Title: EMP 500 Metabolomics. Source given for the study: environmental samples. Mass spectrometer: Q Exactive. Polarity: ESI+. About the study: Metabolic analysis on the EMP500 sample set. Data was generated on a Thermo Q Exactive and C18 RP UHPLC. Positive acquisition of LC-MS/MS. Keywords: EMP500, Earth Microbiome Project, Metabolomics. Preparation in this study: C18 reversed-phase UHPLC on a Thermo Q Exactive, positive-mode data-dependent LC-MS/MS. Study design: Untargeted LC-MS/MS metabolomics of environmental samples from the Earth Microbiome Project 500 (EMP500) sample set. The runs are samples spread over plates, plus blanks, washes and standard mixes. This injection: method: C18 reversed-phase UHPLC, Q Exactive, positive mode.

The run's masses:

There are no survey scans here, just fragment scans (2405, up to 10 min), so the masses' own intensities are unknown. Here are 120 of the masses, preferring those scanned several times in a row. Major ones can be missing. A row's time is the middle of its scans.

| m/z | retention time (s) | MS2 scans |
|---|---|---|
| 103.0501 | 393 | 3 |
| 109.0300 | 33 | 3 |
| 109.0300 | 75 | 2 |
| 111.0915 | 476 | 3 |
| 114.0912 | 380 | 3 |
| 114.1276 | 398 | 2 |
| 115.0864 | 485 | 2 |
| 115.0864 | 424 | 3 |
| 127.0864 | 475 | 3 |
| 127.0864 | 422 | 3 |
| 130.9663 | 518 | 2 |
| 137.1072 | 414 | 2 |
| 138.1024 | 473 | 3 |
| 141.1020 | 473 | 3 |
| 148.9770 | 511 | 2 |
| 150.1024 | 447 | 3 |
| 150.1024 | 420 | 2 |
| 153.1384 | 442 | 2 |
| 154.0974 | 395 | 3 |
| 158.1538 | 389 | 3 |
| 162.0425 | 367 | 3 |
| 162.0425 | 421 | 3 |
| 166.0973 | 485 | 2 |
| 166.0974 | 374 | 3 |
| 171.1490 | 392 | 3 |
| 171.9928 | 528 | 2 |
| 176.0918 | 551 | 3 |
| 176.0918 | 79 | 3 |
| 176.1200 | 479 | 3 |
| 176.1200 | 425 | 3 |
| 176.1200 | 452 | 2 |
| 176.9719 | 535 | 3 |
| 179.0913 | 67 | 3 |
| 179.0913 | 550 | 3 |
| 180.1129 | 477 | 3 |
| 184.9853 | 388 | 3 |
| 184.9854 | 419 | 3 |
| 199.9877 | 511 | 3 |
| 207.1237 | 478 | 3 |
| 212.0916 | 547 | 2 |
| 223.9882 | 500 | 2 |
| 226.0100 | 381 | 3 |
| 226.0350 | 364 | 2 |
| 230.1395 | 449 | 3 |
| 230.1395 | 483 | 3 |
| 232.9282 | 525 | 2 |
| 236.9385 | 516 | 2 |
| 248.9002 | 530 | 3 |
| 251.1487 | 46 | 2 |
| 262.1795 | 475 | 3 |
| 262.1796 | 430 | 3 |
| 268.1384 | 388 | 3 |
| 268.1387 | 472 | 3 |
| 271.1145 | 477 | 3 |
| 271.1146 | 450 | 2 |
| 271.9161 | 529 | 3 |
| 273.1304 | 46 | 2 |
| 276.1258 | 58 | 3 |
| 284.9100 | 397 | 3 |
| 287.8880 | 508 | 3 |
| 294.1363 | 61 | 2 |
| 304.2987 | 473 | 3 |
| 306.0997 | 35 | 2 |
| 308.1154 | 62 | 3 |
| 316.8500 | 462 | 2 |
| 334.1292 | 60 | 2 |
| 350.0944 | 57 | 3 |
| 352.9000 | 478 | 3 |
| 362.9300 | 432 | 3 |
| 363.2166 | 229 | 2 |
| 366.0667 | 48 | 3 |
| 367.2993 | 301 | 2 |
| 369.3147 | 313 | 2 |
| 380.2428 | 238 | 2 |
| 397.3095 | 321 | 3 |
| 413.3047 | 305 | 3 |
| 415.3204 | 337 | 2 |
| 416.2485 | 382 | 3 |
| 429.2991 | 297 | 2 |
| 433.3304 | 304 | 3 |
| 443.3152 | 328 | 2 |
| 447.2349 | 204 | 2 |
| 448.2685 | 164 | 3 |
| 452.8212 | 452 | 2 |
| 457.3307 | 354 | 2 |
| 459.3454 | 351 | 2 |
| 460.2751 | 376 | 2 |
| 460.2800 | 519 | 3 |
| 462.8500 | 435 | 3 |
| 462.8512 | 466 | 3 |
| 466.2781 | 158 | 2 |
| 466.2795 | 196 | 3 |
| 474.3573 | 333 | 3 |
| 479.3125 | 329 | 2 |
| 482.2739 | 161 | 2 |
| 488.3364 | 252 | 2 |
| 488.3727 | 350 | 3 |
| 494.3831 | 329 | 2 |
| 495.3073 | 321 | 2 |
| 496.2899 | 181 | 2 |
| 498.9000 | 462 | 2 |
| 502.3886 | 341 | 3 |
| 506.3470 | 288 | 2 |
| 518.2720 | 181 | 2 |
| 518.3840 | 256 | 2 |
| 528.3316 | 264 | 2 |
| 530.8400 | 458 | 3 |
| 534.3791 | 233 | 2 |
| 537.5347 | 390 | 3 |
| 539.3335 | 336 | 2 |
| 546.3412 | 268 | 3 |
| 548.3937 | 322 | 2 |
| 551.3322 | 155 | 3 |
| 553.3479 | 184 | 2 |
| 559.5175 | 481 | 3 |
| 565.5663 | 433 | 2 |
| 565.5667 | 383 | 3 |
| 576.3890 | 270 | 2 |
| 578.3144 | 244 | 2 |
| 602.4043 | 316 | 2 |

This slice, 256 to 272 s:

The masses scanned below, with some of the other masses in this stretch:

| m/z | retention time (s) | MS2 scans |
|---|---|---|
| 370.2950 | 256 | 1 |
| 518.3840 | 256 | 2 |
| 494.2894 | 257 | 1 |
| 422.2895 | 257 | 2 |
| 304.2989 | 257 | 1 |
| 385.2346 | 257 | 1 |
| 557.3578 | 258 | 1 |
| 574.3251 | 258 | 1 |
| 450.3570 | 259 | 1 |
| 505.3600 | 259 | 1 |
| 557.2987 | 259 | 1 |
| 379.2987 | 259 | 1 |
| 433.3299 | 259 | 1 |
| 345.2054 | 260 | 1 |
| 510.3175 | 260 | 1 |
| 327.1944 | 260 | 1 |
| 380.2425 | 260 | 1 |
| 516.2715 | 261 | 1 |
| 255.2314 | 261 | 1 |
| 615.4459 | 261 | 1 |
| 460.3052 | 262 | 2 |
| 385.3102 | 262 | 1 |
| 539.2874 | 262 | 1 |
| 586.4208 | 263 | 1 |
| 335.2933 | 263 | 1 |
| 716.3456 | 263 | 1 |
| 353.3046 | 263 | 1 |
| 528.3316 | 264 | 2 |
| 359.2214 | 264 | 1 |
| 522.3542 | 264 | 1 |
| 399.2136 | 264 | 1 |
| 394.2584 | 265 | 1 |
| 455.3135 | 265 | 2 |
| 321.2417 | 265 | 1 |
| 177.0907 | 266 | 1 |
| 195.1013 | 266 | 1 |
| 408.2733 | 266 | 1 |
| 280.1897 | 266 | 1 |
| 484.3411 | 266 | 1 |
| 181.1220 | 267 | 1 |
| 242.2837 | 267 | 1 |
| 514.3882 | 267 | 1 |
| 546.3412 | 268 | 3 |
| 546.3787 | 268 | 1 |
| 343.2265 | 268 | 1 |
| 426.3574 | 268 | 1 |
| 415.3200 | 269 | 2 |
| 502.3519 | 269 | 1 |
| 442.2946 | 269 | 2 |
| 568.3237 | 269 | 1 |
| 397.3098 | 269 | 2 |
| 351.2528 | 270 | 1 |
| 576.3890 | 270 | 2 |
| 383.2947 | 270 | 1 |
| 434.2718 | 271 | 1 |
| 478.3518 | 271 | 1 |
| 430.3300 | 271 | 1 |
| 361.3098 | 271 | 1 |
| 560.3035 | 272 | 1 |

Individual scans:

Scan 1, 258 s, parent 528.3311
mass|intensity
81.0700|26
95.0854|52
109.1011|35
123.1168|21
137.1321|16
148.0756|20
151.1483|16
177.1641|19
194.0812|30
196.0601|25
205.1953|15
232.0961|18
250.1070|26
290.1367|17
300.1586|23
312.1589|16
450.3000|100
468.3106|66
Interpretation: Likely formula C31H45NO6 ([M+H]+, ion C31H46NO6+). Confidence 0.86.
Annotated peaks: 81.0700: C6H9+; 95.0854: C7H11+; 109.1011: C8H13+; 123.1168: C9H15+; 137.1321: C10H17+; 148.0756: C9H10NO+; 151.1483: C11H19+; 177.1641: C13H21+; 194.0812: C10H12NO3+; 196.0601: C9H10NO4+; 205.1953: C15H25+; 232.0961: C13H14NO3+; 250.1070: C13H16NO4+; 300.1586: C18H22NO3+; 312.1589: C19H22NO3+; 450.3000: C29H40NO3+; 468.3106: C29H42NO4+

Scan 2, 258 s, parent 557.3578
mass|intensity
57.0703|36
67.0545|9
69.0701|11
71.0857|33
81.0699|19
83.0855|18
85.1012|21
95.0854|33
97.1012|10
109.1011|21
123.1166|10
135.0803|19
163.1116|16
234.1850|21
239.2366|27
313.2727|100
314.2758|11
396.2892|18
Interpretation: Likely formula C32H48N2O6 ([M+H]+, ion C32H49N2O6+). A better scan would help confirm this. Confidence 0.70.
Annotated peaks: 57.0703: C4H9+; 67.0545: C5H7+; 69.0701: C5H9+; 71.0857: C5H11+; 81.0699: C6H9+; 83.0855: C6H11+; 85.1012: C6H13+; 95.0854: C7H11+; 97.1012: C7H13+; 109.1011: C8H13+; 123.1166: C9H15+; 135.0803: C9H11O+; 163.1116: C11H15O+; 234.1850: C15H24NO+; 239.2366: C16H31O+; 313.2727: C19H37O3+; 396.2892: C26H38NO2+

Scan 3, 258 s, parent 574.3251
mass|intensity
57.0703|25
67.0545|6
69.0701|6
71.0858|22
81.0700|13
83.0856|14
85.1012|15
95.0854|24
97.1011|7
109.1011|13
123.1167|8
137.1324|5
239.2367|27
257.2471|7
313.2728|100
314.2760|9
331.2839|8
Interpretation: Tentatively the lipid SQMG 16:0 (C25H48O11S, [M+NH4]+). Confidence 0.58.
Annotated peaks: 57.0703: C4H9+; 67.0545: C5H7+; 69.0701: C5H9+; 71.0858: C5H11+; 81.0700: C6H9+; 83.0856: C6H11+; 85.1012: C6H13+; 95.0854: C7H11+; 97.1011: C7H13+; 109.1011: C8H13+; 123.1167: C9H15+; 137.1324: C10H17+; 239.2367: C16H31O+; 257.2471: C16H33O2+; 313.2728: C19H37O3+; 331.2839: C19H39O4+

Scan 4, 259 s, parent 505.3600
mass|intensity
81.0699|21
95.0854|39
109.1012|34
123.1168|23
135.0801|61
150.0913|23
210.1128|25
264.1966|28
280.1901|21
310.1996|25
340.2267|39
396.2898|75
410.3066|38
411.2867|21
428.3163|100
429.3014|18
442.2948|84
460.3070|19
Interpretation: Low-mass fragments fit 150.0913 C9H12NO+, 123.1168 C9H15+, 109.1012 C8H13+, 95.0854 C7H11+, 81.0699 C6H9+. Formula: undetermined. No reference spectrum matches.

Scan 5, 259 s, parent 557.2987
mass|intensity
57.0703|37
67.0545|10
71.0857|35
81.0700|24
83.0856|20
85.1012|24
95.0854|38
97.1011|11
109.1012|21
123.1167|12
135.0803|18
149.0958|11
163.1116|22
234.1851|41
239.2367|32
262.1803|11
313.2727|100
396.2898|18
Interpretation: Elutes with scan 3, and together they fit one molecule, C25H48O11S, as [M+NH4]+ there and [M+H]+ here. Tentatively the lipid SQMG 16:0 (C25H48O11S, [M+H]+). Confidence 0.70.
Annotated peaks: 57.0703: C4H9+; 67.0545: C5H7+; 71.0857: C5H11+; 81.0700: C6H9+; 83.0856: C6H11+; 85.1012: C6H13+; 95.0854: C7H11+; 97.1011: C7H13+; 109.1012: C8H13+; 123.1167: C9H15+; 135.0803: C9H11O+; 149.0958: C10H13O+; 163.1116: C11H15O+; 239.2367: C16H31O+; 313.2727: C19H37O3+

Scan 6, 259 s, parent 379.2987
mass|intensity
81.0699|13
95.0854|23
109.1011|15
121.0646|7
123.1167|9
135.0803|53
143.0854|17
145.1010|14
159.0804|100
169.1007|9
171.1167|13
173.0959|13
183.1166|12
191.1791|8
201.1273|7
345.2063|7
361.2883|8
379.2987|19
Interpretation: Tentative composition C27H39O+. Confidence 0.79.
Annotated peaks: 81.0699: C6H9+; 95.0854: C7H11+; 109.1011: C8H13+; 121.0646: C8H9O+; 123.1167: C9H15+; 135.0803: C9H11O+; 143.0854: C11H11+; 145.1010: C11H13+; 159.0804: C11H11O+; 169.1007: C13H13+; 171.1167: C13H15+; 173.0959: C12H13O+; 183.1166: C14H15+; 191.1791: C14H23+; 201.1273: C14H17O+; 361.2883: C27H37+; 379.2987: C27H39O+ precursor

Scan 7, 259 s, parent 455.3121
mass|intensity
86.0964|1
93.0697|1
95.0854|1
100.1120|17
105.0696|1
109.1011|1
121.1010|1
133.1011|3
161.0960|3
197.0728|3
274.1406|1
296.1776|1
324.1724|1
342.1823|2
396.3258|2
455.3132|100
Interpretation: Tentative composition C29H43O4+. A better scan would help confirm this.

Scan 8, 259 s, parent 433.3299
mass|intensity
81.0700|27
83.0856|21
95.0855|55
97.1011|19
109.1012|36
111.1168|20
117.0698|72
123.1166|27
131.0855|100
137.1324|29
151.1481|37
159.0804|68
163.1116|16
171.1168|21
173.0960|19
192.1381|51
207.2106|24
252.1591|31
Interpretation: Tentative composition C27H45O4+. Confidence 0.58.
Chance of each structure for C27H44O4 [M+H]+: 1alpha,23S,25-trihydroxycholecalciferol, C=C1C(=CC=C2CCCC3(C)C2CCC3C(C)CC(O)CC(C)(C)O)CC(O)CC1O, p=0.14; something else, p=0.86
Annotated peaks: 81.0700: C6H9+; 83.0856: C6H11+; 95.0855: C7H11+; 97.1011: C7H13+; 109.1012: C8H13+; 111.1168: C8H15+; 117.0698: C9H9+; 123.1166: C9H15+; 131.0855: C10H11+; 137.1324: C10H17+; 151.1481: C11H19+; 159.0804: C11H11O+; 163.1116: C11H15O+; 171.1168: C13H15+; 173.0960: C12H13O+; 207.2106: C15H27+

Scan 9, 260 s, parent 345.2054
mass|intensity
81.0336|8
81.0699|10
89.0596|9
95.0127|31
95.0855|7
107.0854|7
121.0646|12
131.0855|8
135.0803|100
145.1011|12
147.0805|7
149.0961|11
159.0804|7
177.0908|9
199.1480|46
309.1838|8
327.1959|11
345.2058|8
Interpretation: The ion is C21H29O4+. Confidence 1.00.
Annotated peaks: 81.0336: C5H5O+; 81.0699: C6H9+; 95.0127: C5H3O2+; 95.0855: C7H11+; 107.0854: C8H11+; 121.0646: C8H9O+; 131.0855: C10H11+; 135.0803: C9H11O+; 145.1011: C11H13+; 147.0805: C10H11O+; 149.0961: C10H13O+; 159.0804: C11H11O+; 177.0908: C11H13O2+; 199.1480: C15H19+; 309.1838: C21H25O2+; 327.1959: C21H27O3+; 345.2058: C21H29O4+ precursor

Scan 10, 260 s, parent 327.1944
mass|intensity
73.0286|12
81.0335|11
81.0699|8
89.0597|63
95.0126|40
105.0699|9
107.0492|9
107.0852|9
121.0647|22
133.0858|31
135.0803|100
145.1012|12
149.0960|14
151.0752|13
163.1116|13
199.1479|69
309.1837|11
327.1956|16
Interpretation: The ion is C21H27O3+. Confidence 1.00.
Annotated peaks: 73.0286: C3H5O2+; 81.0335: C5H5O+; 81.0699: C6H9+; 95.0126: C5H3O2+; 105.0699: C8H9+; 107.0492: C7H7O+; 107.0852: C8H11+; 121.0647: C8H9O+; 135.0803: C9H11O+; 145.1012: C11H13+; 149.0960: C10H13O+; 151.0752: C9H11O2+; 163.1116: C11H15O+; 199.1479: C15H19+; 309.1837: C21H25O2+; 327.1956: C21H27O3+ precursor

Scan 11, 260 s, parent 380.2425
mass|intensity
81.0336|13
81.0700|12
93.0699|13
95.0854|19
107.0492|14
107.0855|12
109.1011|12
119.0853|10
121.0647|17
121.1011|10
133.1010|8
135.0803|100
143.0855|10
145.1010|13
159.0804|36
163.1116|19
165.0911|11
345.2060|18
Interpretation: The ion is C21H34NO5+. Confidence 1.00.
Annotated peaks: 81.0336: C5H5O+; 81.0700: C6H9+; 93.0699: C7H9+; 95.0854: C7H11+; 107.0492: C7H7O+; 107.0855: C8H11+; 109.1011: C8H13+; 119.0853: C9H11+; 121.0647: C8H9O+; 121.1011: C9H13+; 133.1010: C10H13+; 135.0803: C9H11O+; 143.0855: C11H11+; 145.1010: C11H13+; 159.0804: C11H11O+; 163.1116: C11H15O+; 165.0911: C10H13O2+; 345.2060: C21H29O4+

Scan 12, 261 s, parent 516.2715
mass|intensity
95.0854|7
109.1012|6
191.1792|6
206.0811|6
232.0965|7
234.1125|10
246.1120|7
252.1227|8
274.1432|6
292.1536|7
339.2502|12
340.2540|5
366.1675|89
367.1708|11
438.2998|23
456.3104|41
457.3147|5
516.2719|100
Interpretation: Likely formula C30H39NO5 ([M+Na]+, ion C30H39NNaO5+). This ion alone may not settle the call. Confidence 0.85.
Annotated peaks: 95.0854: C7H11+; 109.1012: C8H13+; 191.1792: C14H23+; 206.0811: C11H12NO3+; 232.0965: C13H14NO3+; 234.1125: C13H16NO3+; 246.1120: C14H16NO3+; 252.1227: C13H18NO4+; 274.1432: C16H20NO3+; 292.1536: C16H22NO4+; 366.1675: C20H25NNaO4+; 516.2719: C30H39NNaO5+ precursor

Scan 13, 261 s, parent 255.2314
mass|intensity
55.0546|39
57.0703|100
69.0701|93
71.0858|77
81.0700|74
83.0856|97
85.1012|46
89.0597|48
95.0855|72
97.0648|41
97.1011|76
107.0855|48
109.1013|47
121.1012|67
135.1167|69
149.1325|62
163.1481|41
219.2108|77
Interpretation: The ion is C16H31O2+. Confidence 1.00.
Annotated peaks: 55.0546: C4H7+; 57.0703: C4H9+; 69.0701: C5H9+; 71.0858: C5H11+; 81.0700: C6H9+; 83.0856: C6H11+; 85.1012: C6H13+; 95.0855: C7H11+; 97.0648: C6H9O+; 97.1011: C7H13+; 107.0855: C8H11+; 109.1013: C8H13+; 121.1012: C9H13+; 135.1167: C10H15+; 219.2108: C16H27+

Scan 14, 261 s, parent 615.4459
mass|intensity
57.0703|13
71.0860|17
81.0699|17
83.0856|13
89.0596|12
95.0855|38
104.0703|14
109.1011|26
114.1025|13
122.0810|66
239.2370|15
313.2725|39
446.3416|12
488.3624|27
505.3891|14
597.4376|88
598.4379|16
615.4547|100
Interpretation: Precursor loses H2O to 597.4376. Low-mass fragments fit 122.0810 C4H12NO3+, 114.1025 C5H12N3+, 109.1011 C8H13+, 104.0703 C4H10NO2+, 95.0855 C7H11+, 89.0596 C4H9O2+, 83.0856 C6H11+, 81.0699 C6H9+, 71.0860 C5H11+, 57.0703 C4H9+. Candidate ion formulas, none certain: C35H59N4O5+, score 0.34. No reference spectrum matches.

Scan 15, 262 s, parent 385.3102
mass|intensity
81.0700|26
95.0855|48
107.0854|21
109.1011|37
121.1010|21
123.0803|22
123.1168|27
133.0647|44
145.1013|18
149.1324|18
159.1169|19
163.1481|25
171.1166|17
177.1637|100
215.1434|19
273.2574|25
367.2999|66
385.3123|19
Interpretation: The ion is C26H41O2+. Confidence 0.99.
Annotated peaks: 81.0700: C6H9+; 95.0855: C7H11+; 107.0854: C8H11+; 109.1011: C8H13+; 121.1010: C9H13+; 123.0803: C8H11O+; 123.1168: C9H15+; 133.0647: C9H9O+; 145.1013: C11H13+; 149.1324: C11H17+; 159.1169: C12H15+; 163.1481: C12H19+; 171.1166: C13H15+; 177.1637: C13H21+; 215.1434: C15H19O+; 273.2574: C20H33+; 367.2999: C26H39O+; 385.3123: C26H41O2+ precursor

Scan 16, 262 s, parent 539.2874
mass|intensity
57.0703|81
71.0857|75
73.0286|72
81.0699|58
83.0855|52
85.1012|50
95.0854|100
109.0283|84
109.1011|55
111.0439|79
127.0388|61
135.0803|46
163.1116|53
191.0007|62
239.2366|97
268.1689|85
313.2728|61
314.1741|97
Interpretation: Elutes with scan 3, and the two masses fit one molecule, C25H48O11S, as [M+NH4]+ there and [M+H-H2O]+ here. That would make the ion C25H47O10S+.
Annotated peaks: 57.0703: C4H9+; 71.0857: C5H11+; 73.0286: C3H5O2+; 81.0699: C6H9+; 83.0855: C6H11+; 85.1012: C6H13+; 95.0854: C7H11+; 109.0283: C6H5O2+; 109.1011: C8H13+; 111.0439: C6H7O2+; 127.0388: C6H7O3+; 135.0803: C9H11O+; 163.1116: C11H15O+; 191.0007: C6H7O5S+; 239.2366: C16H31O+; 313.2728: C19H37O3+

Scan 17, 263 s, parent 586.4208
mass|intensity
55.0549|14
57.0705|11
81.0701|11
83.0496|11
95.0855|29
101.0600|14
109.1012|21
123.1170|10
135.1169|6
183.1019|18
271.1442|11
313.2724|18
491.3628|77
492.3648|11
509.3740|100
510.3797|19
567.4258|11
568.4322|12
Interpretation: Likely formula C34H52N2O5 ([M+NH4]+, ion C34H56N3O5+). Confidence 0.77.
Annotated peaks: 55.0549: C4H7+; 57.0705: C4H9+; 81.0701: C6H9+; 83.0496: C5H7O+; 95.0855: C7H11+; 101.0600: C5H9O2+; 109.1012: C8H13+; 123.1170: C9H15+; 135.1169: C10H15+; 183.1019: C10H15O3+; 271.1442: C16H19N2O2+; 491.3628: C32H47N2O2+; 509.3740: C32H49N2O3+

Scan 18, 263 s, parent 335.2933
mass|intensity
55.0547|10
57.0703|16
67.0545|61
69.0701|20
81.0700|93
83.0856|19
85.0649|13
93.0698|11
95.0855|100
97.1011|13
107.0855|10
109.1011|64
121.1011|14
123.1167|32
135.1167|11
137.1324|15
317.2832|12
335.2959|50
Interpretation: The ion is C22H39O2+. Confidence 1.00. Likely class: Fatty Acyls.
Annotated peaks: 55.0547: C4H7+; 57.0703: C4H9+; 67.0545: C5H7+; 69.0701: C5H9+; 81.0700: C6H9+; 83.0856: C6H11+; 85.0649: C5H9O+; 93.0698: C7H9+; 95.0855: C7H11+; 97.1011: C7H13+; 107.0855: C8H11+; 109.1011: C8H13+; 121.1011: C9H13+; 123.1167: C9H15+; 135.1167: C10H15+; 137.1324: C10H17+; 317.2832: C22H37O+; 335.2959: C22H39O2+ precursor

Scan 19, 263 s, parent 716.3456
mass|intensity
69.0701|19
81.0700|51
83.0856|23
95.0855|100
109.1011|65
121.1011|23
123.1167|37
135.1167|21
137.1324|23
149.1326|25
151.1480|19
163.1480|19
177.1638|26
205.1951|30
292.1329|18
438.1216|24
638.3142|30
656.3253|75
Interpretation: Tentative composition C32H55NNaO15+. This ion alone may not settle the call. Confidence 0.86.
Annotated peaks: 69.0701: C5H9+; 81.0700: C6H9+; 83.0856: C6H11+; 95.0855: C7H11+; 109.1011: C8H13+; 121.1011: C9H13+; 123.1167: C9H15+; 135.1167: C10H15+; 137.1324: C10H17+; 149.1326: C11H17+; 151.1480: C11H19+; 163.1480: C12H19+; 177.1638: C13H21+; 205.1951: C15H25+; 292.1329: C19H18NO2+; 438.1216: C14H25NNaO13+; 656.3253: C30H51NNaO13+

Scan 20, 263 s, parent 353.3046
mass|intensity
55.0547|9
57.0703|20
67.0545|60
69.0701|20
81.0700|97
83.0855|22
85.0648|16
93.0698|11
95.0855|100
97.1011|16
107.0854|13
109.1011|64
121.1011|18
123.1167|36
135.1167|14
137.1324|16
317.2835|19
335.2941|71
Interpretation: Level 3: related to FA 18:2;O, with +C4H8 (+56.0626 Da). Formula C22H40O3, [M+H]+. Likely change: C4H8 more (longer chain). Treat the relationship as a lead only.
Annotated peaks: 55.0547: C4H7+; 57.0703: C4H9+; 67.0545: C5H7+; 69.0701: C5H9+; 81.0700: C6H9+; 83.0855: C6H11+; 85.0648: C5H9O+; 93.0698: C7H9+; 95.0855: C7H11+; 97.1011: C7H13+; 107.0854: C8H11+; 109.1011: C8H13+; 121.1011: C9H13+; 123.1167: C9H15+; 135.1167: C10H15+; 137.1324: C10H17+; 317.2835: C22H37O+; 335.2941: C22H39O2+

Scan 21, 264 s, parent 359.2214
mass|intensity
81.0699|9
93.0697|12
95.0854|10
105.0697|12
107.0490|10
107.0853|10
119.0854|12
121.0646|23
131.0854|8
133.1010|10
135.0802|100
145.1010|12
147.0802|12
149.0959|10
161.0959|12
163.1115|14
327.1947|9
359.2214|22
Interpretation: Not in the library, but it fragments like 7-ethenyl-1,4a,7-trimethyl-6-oxo-2,3,4,8,8a,9,10,10a-octahydrophenanthrene-1-carboxylic acid (C=CC1(C)CC2CCC3C(C)(C(=O)O)CCCC3(C)C2=CC1=O) offset by +42.0106 = +C2H2O. Formula C22H30O4, [M+H]+. The scaffold is a hypothesis.
Annotated peaks: 81.0699: C6H9+; 93.0697: C7H9+; 95.0854: C7H11+; 105.0697: C8H9+; 107.0490: C7H7O+; 107.0853: C8H11+; 119.0854: C9H11+; 121.0646: C8H9O+; 131.0854: C10H11+; 133.1010: C10H13+; 135.0802: C9H11O+; 145.1010: C11H13+; 147.0802: C10H11O+; 149.0959: C10H13O+; 161.0959: C11H13O+; 163.1115: C11H15O+; 359.2214: C22H31O4+ precursor

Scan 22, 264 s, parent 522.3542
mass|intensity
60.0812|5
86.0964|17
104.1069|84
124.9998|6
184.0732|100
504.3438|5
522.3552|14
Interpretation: lysophosphatidylcholine; LPC 18:1; C26H52NO7P; [M+H]+.
Annotated peaks: 60.0812: C3H10N+; 86.0964: C5H12N+; 104.1069: C5H14NO+; 124.9998: C2H6O4P+; 184.0732: C5H15NO4P+; 504.3438: C26H51NO6P+; 522.3552: C26H53NO7P+ precursor

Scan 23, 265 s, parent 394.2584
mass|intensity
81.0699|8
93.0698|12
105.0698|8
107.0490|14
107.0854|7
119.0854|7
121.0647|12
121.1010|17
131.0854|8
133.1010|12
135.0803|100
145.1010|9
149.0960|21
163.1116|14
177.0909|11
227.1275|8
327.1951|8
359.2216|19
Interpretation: The ion is C22H36NO5+. Confidence 1.00.
Annotated peaks: 81.0699: C6H9+; 93.0698: C7H9+; 105.0698: C8H9+; 107.0490: C7H7O+; 107.0854: C8H11+; 119.0854: C9H11+; 121.0647: C8H9O+; 121.1010: C9H13+; 131.0854: C10H11+; 133.1010: C10H13+; 135.0803: C9H11O+; 145.1010: C11H13+; 149.0960: C10H13O+; 163.1116: C11H15O+; 177.0909: C11H13O2+; 227.1275: C12H19O4+; 327.1951: C21H27O3+; 359.2216: C22H31O4+

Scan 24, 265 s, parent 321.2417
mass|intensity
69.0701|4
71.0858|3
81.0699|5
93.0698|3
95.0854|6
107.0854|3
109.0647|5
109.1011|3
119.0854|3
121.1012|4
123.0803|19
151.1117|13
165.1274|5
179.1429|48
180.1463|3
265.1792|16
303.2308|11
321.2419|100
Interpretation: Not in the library, but it fragments like FA 18:3;O offset by +26.0157 = +C2H2. Likely C20H32O3, observed as [M+H]+. The scaffold is a hypothesis.
Annotated peaks: 69.0701: C5H9+; 71.0858: C5H11+; 81.0699: C6H9+; 93.0698: C7H9+; 95.0854: C7H11+; 107.0854: C8H11+; 109.0647: C7H9O+; 109.1011: C8H13+; 119.0854: C9H11+; 121.1012: C9H13+; 123.0803: C8H11O+; 151.1117: C10H15O+; 179.1429: C12H19O+; 303.2308: C20H31O2+; 321.2419: C20H33O3+ precursor

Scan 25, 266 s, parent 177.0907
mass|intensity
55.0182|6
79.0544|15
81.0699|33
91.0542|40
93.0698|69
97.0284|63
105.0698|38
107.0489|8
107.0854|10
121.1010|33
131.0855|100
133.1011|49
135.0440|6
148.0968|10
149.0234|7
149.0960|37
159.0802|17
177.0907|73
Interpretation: The ion is C11H13O2+. Confidence 1.00.
Annotated peaks: 55.0182: C3H3O+; 79.0544: C6H7+; 81.0699: C6H9+; 91.0542: C7H7+; 93.0698: C7H9+; 97.0284: C5H5O2+; 105.0698: C8H9+; 107.0489: C7H7O+; 107.0854: C8H11+; 121.1010: C9H13+; 131.0855: C10H11+; 133.1011: C10H13+; 135.0440: C8H7O2+; 149.0960: C10H13O+; 159.0802: C11H11O+; 177.0907: C11H13O2+ precursor

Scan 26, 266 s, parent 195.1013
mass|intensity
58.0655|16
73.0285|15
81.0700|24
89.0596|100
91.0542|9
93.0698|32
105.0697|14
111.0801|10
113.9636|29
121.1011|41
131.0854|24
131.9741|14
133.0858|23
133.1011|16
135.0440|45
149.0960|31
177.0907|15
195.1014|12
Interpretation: The ion is C11H15O3+. Confidence 1.00.
Annotated peaks: 73.0285: C3H5O2+; 81.0700: C6H9+; 91.0542: C7H7+; 93.0698: C7H9+; 105.0697: C8H9+; 111.0801: C7H11O+; 121.1011: C9H13+; 131.0854: C10H11+; 133.1011: C10H13+; 135.0440: C8H7O2+; 149.0960: C10H13O+; 177.0907: C11H13O2+; 195.1014: C11H15O3+ precursor

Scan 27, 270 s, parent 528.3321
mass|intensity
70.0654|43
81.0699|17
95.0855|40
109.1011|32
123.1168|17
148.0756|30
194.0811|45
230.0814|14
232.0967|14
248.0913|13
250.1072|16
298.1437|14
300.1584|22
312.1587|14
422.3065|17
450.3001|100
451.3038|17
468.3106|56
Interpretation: Likely formula C31H45NO6 ([M+H]+, ion C31H46NO6+). Confidence 0.86.
Annotated peaks: 70.0654: C4H8N+; 81.0699: C6H9+; 95.0855: C7H11+; 109.1011: C8H13+; 123.1168: C9H15+; 148.0756: C9H10NO+; 194.0811: C10H12NO3+; 230.0814: C13H12NO3+; 232.0967: C13H14NO3+; 248.0913: C13H14NO4+; 250.1072: C13H16NO4+; 298.1437: C18H20NO3+; 300.1584: C18H22NO3+; 312.1587: C19H22NO3+; 422.3065: C28H40NO2+; 450.3001: C29H40NO3+; 468.3106: C29H42NO4+

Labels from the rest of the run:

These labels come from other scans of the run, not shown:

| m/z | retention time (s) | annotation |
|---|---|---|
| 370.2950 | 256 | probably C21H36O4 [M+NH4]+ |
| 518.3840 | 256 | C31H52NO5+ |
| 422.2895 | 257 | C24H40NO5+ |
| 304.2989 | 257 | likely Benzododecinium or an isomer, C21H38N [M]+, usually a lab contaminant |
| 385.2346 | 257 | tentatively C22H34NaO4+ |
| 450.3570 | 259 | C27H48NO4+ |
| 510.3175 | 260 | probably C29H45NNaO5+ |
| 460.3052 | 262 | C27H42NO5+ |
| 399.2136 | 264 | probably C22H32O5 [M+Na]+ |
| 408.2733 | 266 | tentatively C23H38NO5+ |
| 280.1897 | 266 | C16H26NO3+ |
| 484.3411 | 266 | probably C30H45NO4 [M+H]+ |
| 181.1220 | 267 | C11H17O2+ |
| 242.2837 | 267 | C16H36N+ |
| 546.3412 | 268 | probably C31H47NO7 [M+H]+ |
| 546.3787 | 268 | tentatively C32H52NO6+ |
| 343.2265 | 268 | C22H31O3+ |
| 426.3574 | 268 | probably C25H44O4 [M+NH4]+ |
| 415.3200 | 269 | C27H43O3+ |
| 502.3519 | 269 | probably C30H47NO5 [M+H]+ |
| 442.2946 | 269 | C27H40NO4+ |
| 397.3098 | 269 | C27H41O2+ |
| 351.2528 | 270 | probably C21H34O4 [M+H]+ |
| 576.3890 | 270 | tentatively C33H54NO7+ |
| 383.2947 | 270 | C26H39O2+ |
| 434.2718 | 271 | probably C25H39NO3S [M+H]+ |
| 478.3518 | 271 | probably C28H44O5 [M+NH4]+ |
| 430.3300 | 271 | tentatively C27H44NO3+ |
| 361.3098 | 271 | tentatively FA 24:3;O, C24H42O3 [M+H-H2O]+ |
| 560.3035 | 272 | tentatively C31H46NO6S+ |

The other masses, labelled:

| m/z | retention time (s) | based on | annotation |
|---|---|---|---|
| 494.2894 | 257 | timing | probably [M+H]+ of the molecule that gives 516.2715 (C30H39NO5) |
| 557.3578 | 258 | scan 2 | probably C32H48N2O6 [M+H]+ |
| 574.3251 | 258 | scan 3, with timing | probably [M+NH4]+ of the molecule that gives 557.2987 (tentatively SQMG 16:0) |
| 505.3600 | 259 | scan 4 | unknown |
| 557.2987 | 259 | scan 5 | tentatively SQMG 16:0, C25H48O11S [M+H]+ |
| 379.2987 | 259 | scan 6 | tentatively C27H39O+ |
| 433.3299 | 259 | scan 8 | tentatively C27H45O4+ |
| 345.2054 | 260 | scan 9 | C21H29O4+ |
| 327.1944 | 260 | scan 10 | C21H27O3+ |
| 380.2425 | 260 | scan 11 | C21H34NO5+ |
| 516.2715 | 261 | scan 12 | probably C30H39NO5 [M+Na]+ |
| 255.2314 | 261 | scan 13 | C16H31O2+ |
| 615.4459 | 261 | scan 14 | unknown |
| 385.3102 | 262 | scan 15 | C26H41O2+ |
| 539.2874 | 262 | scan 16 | tentatively C25H47O10S+ |
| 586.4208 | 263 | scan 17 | probably C34H52N2O5 [M+NH4]+ |
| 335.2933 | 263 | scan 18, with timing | probably [M+H-H2O]+ of the molecule that gives 353.3046 (C22H40O3) |
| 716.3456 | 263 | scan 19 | tentatively C32H55NNaO15+ |
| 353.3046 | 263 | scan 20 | probably C22H40O3 [M+H]+ |
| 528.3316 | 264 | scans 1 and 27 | probably C31H45NO6 [M+H]+ |
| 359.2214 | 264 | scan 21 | probably C22H30O4 [M+H]+ |
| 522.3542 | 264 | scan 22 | LPC 18:1, C26H52NO7P [M+H]+ |
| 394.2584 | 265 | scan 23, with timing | probably [M+NH4]+ of the molecule that gives 399.2136 (C22H32O5) |
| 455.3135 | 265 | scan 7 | tentatively C29H43O4+ |
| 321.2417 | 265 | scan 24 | probably C20H32O3 [M+H]+ |
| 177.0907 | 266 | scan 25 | C11H13O2+ |
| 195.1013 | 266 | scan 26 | C11H15O3+ |
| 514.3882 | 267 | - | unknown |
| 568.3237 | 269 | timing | probably [M+Na]+ of the molecule that gives 546.3412 (C31H47NO7) |

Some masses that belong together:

- At 259 s, 2 masses probably come from one molecule, tentatively SQMG 16:0 (C25H48O11S): 557.2987 [M+H]+ and 574.3251 [M+NH4]+.
- At 261 s, 2 masses probably come from one molecule, C30H39NO5: 516.2715 [M+Na]+ and 494.2894 [M+H]+.
- At 263 s, 2 masses probably come from one molecule, C22H40O3: 353.3046 [M+H]+ and 335.2933 [M+H-H2O]+.
- At 264 s, 2 masses probably come from one molecule, C22H32O5: 399.2136 [M+Na]+ and 394.2584 [M+NH4]+.
- At 268 s, 2 masses probably come from one molecule, C31H47NO7: 546.3412 [M+H]+ and 568.3237 [M+Na]+.